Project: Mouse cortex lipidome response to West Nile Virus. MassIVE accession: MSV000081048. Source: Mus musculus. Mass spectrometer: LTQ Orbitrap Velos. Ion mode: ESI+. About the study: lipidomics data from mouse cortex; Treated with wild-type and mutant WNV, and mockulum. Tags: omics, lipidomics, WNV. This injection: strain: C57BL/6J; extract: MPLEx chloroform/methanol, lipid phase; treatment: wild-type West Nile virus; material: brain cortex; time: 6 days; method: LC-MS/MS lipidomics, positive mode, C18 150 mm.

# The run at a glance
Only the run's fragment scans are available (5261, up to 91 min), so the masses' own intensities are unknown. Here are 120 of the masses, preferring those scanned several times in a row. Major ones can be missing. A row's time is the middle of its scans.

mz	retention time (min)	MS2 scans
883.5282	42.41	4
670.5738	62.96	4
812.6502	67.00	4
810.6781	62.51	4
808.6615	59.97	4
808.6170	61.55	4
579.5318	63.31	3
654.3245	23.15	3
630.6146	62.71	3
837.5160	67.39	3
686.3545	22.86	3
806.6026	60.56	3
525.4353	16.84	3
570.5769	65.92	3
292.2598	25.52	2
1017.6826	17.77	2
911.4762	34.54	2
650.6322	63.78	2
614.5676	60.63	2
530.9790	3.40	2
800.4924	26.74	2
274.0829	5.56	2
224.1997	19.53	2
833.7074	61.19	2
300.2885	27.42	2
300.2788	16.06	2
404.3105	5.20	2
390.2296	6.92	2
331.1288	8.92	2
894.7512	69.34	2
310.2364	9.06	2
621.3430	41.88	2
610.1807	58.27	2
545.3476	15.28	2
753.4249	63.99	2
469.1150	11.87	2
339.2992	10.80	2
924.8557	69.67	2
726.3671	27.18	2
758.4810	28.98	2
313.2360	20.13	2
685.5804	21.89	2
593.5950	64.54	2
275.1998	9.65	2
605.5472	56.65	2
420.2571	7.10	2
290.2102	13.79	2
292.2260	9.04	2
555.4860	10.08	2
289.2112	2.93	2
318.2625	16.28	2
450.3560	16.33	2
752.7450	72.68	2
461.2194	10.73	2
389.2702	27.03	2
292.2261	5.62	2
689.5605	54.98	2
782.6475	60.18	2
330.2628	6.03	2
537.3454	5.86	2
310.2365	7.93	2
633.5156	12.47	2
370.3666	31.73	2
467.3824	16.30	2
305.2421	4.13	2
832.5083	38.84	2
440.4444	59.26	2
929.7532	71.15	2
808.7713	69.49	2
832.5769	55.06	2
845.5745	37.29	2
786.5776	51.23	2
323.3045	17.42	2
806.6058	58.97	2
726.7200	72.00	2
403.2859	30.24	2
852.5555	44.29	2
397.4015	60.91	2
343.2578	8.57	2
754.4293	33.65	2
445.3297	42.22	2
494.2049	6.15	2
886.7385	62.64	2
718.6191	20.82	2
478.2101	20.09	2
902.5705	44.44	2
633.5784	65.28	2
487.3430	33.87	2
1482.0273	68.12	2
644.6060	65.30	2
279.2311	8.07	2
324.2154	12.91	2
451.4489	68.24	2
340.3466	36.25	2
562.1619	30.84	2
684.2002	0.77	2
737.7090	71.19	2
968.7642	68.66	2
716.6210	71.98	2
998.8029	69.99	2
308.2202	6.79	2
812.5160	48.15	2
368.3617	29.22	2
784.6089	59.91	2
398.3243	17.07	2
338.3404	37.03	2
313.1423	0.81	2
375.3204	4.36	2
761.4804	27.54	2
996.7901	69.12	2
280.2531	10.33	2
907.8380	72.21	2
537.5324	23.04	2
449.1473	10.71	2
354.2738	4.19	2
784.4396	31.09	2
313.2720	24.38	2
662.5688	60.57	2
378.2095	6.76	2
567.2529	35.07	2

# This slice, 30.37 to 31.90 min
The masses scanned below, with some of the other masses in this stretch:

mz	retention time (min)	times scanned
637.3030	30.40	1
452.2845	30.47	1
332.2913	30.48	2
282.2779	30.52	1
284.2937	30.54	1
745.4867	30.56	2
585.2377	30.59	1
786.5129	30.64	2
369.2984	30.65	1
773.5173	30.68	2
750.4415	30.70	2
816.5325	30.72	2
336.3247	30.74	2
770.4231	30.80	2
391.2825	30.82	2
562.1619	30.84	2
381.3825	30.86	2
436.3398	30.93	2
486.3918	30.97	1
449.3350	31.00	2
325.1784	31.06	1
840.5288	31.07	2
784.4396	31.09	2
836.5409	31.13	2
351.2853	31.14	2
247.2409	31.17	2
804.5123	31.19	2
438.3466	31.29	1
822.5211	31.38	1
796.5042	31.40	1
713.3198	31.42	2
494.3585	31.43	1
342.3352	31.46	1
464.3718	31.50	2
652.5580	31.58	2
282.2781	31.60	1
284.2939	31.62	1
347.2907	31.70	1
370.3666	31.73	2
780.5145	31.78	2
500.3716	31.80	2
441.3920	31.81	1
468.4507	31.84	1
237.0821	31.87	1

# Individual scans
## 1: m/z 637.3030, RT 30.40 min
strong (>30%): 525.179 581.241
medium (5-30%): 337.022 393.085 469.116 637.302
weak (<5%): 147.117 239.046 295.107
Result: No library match. Tentative formulas, best first: C29H49O15+ 0.84. Top candidate: [M+H]+ of C29H48O15. Under C29H49O15+: peaks explained: 581.241 C25H41O15+, 525.179 C21H33O15+, 469.116 C17H25O15+, 393.085 C11H21O15+. Mass differences fit C4H8 to 581.241.

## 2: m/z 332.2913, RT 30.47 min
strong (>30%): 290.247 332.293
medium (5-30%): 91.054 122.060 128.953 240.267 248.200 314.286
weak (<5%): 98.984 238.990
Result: Tentative composition C22H38NO+. (p = 0.67).
Peak formulas, by exact mass:
332.293 C22H38NO+ precursor
290.247 C19H32NO+
248.200 C16H26NO+
240.267 C16H34N+
122.060 C7H8NO+
91.054 C7H7+

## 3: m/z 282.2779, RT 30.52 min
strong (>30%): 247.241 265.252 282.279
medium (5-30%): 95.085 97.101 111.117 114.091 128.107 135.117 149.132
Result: A weak lead: FA 18:1 amide, C18H35NO, [M+H]+. (p = 0.53).
Peak formulas, by exact mass:
282.279 C18H36NO+ precursor
265.252 C18H33O+
247.241 C18H31+
149.132 C11H17+
135.117 C10H15+
128.107 C7H14NO+
114.091 C6H12NO+
111.117 C8H15+
97.101 C7H13+
95.085 C7H11+

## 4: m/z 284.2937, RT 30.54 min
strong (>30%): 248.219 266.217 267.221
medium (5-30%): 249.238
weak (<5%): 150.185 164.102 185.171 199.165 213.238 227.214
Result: Tentative composition C18H38NO+. A better scan would help confirm this. Some main peaks are unassigned, so the spectrum may be mixed.

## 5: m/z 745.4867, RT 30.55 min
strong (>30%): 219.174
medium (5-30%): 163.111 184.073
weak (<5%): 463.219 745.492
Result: Ion C44H65N4O6+, likely [M+NH4]+ of C44H61N3O6; structure open. This ion alone may not settle the call. (p = 0.73).
Peak formulas, by exact mass:
745.492 C44H65N4O6+ precursor
219.174 C15H23O+
163.111 C11H15O+

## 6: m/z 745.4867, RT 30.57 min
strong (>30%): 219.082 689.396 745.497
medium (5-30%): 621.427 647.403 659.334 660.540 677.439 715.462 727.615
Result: Tentative composition C44H65N4O6+. This ion alone may not settle the call.

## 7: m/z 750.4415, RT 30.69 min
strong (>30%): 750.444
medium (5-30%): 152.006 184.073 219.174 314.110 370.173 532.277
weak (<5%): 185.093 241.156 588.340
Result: Ion C44H61N3NaO6+, likely [M+Na]+ of C44H61N3O6; structure open. (p = 0.86).
Structure candidates for C44H61N3O6 [M+Na]+, most likely first:
CC(C)(C)c1cc(Cn2c(=O)n(Cc3cc(C(C)(C)C)c(O)c(C(C)(C)C)c3)c(=O)n(Cc3cc(C(C)(C)C)c(O)c(C(C)(C)C)c3)c2=O)ccc1O (0.24)
CCCCc1cc(O)ccc1Cn1c(=O)n(Cc2cc(CCCC)c(O)c(CCCC)c2)c(=O)n(Cc2cc(CCCC)c(O)c(CCCC)c2)c1=O (0.03)
something else (0.73)
Peak formulas, by exact mass:
750.444 C44H61N3NaO6+ precursor
370.173 C18H25N3NaO4+
314.110 C14H17N3NaO4+
241.156 C15H22NaO+
219.174 C15H23O+
185.093 C11H14NaO+
152.006 C3H3N3NaO3+

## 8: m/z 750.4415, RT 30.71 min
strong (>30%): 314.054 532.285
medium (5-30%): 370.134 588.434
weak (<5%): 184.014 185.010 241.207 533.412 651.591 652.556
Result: Tentative composition C44H61N3NaO6+. A better scan would help confirm this.

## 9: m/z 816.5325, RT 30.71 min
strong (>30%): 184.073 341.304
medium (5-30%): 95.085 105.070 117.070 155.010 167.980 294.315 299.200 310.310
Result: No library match. Formula: undetermined. Fragments with one fitting formula: 117.070 C9H9+, 105.070 C8H9+, 95.085 C7H11+.

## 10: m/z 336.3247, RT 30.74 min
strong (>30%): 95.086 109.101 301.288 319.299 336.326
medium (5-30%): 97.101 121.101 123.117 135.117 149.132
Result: A weak lead: FA 22:2 amide, C22H41NO, [M+H]+. (p = 0.55).
Peak formulas, by exact mass:
336.326 C22H42NO+ precursor
319.299 C22H39O+
301.288 C22H37+
149.132 C11H17+
135.117 C10H15+
123.117 C9H15+
121.101 C9H13+
109.101 C8H13+
97.101 C7H13+
95.086 C7H11+

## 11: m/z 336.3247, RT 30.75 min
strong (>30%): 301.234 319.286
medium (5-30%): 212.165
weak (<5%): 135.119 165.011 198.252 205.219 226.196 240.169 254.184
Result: Composition C22H42NO+; not identified further. A better scan would help confirm this.

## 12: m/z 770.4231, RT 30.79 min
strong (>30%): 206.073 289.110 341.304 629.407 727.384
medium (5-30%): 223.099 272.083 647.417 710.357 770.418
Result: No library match. Formula: undetermined. Mass differences fit C2H8NO4P to 629.407.

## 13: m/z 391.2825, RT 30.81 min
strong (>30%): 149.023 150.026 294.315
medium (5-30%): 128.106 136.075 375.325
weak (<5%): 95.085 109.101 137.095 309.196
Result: Ion C24H39O4+, likely [M+H]+ of C24H38O4; structure open.

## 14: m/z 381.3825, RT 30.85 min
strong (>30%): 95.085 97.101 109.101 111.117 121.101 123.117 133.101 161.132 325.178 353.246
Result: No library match. Tentative formulas, best first: C24H49N2O+ 0.47. Fragments with one fitting formula: 161.132 C12H17+, 133.101 C10H13+, 123.117 C9H15+, 121.101 C9H13+, 111.117 C8H15+, 109.101 C8H13+, 97.101 C7H13+, 95.085 C7H11+.

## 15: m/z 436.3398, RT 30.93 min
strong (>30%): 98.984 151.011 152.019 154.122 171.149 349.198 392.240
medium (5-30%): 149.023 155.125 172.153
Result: Tentative composition C26H46NO4+. A better scan would help confirm this. Some main peaks are unassigned, so the spectrum may be mixed.

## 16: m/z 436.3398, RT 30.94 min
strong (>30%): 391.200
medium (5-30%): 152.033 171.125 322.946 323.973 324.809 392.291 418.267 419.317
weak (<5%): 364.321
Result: Tentative composition C26H46NO4+. A better scan would help confirm this. Some main peaks are unassigned, so the spectrum may be mixed.

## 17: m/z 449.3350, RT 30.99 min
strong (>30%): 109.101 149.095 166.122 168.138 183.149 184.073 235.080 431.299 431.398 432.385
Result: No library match. Formula: undetermined. Fragments with one fitting formula: 109.101 C8H13+.

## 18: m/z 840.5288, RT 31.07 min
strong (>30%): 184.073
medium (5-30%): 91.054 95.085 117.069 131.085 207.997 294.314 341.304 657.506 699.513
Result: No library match. Formula: undetermined. Fragments with one fitting formula: 131.085 C10H11+, 117.069 C9H9+, 95.085 C7H11+, 91.054 C7H7+.

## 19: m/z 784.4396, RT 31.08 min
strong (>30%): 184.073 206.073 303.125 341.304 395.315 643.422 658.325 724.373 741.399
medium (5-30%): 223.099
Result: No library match. Formula: undetermined. Mass differences fit C2H8NO4P to 643.422.

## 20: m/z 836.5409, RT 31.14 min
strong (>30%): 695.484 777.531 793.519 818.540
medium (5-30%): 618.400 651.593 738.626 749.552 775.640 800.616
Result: Composition C46H79NO10P+; not identified further. A better scan would help confirm this.

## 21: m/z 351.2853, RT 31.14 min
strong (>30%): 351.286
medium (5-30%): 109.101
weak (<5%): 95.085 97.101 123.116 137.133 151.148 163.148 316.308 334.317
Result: Tentative composition C20H40NaO3+. (p = 0.54).
Structure candidates for C20H40O3 [M+Na]+, most likely first:
Glycol stearate, CCCCCCCCCCCCCCCCCC(=O)OCCO (0.35)
something else (0.65)
Peak formulas, by exact mass:
351.286 C20H40NaO3+ precursor
163.148 C12H19+
151.148 C11H19+
137.133 C10H17+
123.116 C9H15+
109.101 C8H13+
97.101 C7H13+
95.085 C7H11+

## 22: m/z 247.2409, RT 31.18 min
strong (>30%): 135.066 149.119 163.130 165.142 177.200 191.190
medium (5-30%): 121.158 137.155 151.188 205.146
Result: Composition C18H31+; not identified further. A better scan would help confirm this. Some main peaks are unassigned, so the spectrum may be mixed.

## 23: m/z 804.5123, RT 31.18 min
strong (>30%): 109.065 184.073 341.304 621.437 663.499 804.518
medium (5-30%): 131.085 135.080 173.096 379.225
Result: Tentative composition C45H75NO9P+. (p = 0.80).
Peak formulas, by exact mass:
804.518 C45H75NO9P+ precursor
663.499 C43H67O5+
341.304 C21H41O3+
184.073 C5H15NO4P+
173.096 C12H13O+
135.080 C9H11O+
131.085 C10H11+
109.065 C7H9O+

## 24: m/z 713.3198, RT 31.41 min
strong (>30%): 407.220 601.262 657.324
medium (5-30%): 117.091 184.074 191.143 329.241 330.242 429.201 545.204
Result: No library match. Formula: undetermined. Fragments with one fitting formula: 117.091 C6H13O2+.

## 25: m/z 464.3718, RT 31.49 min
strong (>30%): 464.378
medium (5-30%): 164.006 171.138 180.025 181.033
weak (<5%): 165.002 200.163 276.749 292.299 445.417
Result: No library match. Formula: undetermined. Fragments with one fitting formula: 171.138 C10H19O2+.

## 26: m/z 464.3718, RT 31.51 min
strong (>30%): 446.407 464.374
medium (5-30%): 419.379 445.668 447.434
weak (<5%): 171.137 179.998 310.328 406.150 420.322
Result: Tentative composition C28H50NO4+. A better scan would help confirm this.

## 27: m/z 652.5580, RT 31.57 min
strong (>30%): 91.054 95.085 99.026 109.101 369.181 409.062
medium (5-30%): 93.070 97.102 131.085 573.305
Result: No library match. Formula: undetermined. Fragments with one fitting formula: 131.085 C10H11+, 109.101 C8H13+, 97.102 C7H13+, 95.085 C7H11+, 93.070 C7H9+, 91.054 C7H7+. Commonly read as 91.054 (benzyl or tropylium), though other structures fit.

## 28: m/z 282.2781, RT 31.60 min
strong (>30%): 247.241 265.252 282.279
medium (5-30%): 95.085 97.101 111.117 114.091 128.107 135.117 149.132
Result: A weak lead: FA 18:1 amide, C18H35NO, [M+H]+. (p = 0.50).
Peak formulas, by exact mass:
282.279 C18H36NO+ precursor
265.252 C18H33O+
247.241 C18H31+
149.132 C11H17+
135.117 C10H15+
128.107 C7H14NO+
114.091 C6H12NO+
111.117 C8H15+
97.101 C7H13+
95.085 C7H11+

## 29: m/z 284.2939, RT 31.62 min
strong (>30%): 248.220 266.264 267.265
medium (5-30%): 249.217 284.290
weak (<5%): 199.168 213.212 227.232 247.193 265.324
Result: Tentative composition C18H38NO+. Some main peaks are unassigned, so the spectrum may be mixed.

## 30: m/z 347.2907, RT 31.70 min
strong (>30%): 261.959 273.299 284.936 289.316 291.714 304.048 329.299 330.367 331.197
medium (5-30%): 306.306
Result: Tentative composition C21H40NaO2+. This ion alone may not settle the call.

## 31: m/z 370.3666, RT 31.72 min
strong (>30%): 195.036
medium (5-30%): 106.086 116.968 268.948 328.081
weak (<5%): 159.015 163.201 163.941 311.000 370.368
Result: Tentative composition C23H48NO2+. A better scan would help confirm this. Some main peaks are unassigned, so the spectrum may be mixed.

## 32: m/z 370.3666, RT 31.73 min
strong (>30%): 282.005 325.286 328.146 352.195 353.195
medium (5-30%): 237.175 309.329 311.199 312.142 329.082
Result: Tentative composition C23H48NO2+. Some main peaks are unassigned, so the spectrum may be mixed.

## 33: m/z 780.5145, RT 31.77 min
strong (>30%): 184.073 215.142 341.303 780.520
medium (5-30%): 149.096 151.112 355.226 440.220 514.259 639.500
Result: Tentative composition C43H75NO9P+. (p = 0.54).
Peak formulas, by exact mass:
780.520 C43H75NO9P+ precursor
639.500 C41H67O5+
440.220 C22H35NO6P+
355.226 C23H31O3+
341.303 C21H41O3+
215.142 C15H19O+
184.073 C5H15NO4P+
151.112 C10H15O+
149.096 C10H13O+

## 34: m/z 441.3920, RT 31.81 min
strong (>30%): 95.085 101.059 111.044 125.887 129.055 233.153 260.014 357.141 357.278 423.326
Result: Tentative composition C27H53O4+.

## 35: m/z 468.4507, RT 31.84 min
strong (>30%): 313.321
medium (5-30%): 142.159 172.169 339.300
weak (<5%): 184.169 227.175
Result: Tentative composition C28H58N3O2+. (p = 0.62).
Peak formulas, by exact mass:
339.300 C20H39N2O2+
313.321 C19H41N2O+
172.169 C10H22NO+
142.159 C9H20N+

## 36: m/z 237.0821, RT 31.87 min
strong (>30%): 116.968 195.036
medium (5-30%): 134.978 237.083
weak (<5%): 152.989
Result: Likely inorganic or metal-containing ion. (p = 0.93)

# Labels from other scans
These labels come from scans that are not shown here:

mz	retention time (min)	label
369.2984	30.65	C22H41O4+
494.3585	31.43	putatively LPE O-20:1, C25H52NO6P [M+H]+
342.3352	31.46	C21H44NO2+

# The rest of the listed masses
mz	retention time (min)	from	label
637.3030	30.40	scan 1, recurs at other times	unknown (perhaps background, or a peak's tail)
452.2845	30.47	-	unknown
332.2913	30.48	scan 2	tentatively C22H38NO+
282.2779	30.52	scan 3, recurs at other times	tentatively FA 18:1 amide, C18H35NO [M+H]+, usually a lab contaminant (perhaps background, or a peak's tail)
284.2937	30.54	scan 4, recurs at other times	tentatively C18H38NO+ (the spectrum may be mixed) (perhaps background, or a peak's tail)
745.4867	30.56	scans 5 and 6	probably C44H61N3O6 [M+NH4]+
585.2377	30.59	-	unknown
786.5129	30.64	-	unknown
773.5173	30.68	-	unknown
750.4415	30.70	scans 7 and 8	probably C44H61N3O6 [M+Na]+
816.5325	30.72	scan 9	unknown
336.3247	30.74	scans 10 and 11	tentatively FA 22:2 amide, C22H41NO [M+H]+, usually a lab contaminant
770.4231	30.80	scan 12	unknown
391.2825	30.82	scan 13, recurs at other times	probably C24H38O4 [M+H]+ (perhaps background, or a peak's tail)
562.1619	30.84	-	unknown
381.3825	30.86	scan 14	unknown
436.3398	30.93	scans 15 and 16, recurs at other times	tentatively C26H46NO4+ (the spectrum may be mixed) (perhaps background, or a peak's tail)
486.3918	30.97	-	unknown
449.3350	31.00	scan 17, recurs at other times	unknown (perhaps background, or a peak's tail)
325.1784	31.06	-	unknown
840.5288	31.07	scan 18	unknown
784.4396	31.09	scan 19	unknown
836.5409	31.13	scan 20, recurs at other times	probably C46H79NO10P+ (perhaps background, or a peak's tail)
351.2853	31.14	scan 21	tentatively C20H40NaO3+
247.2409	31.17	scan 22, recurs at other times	probably C18H31+ (the spectrum may be mixed) (perhaps background, or a peak's tail)
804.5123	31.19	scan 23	tentatively C45H75NO9P+
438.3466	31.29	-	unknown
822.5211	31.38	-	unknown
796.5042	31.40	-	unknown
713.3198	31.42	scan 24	unknown
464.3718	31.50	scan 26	tentatively C28H50NO4+
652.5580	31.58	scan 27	unknown
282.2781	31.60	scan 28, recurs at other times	tentatively FA 18:1 amide, C18H35NO [M+H]+, usually a lab contaminant (perhaps background, or a peak's tail)
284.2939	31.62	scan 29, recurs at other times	tentatively C18H38NO+ (the spectrum may be mixed) (perhaps background, or a peak's tail)
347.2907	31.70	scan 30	tentatively C21H40NaO2+
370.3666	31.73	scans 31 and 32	tentatively C23H48NO2+ (the spectrum may be mixed)
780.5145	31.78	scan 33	tentatively C43H75NO9P+
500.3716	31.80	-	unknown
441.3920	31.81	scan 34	tentatively C27H53O4+
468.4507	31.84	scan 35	tentatively C28H58N3O2+
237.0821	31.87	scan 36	probably an inorganic or metal-containing ion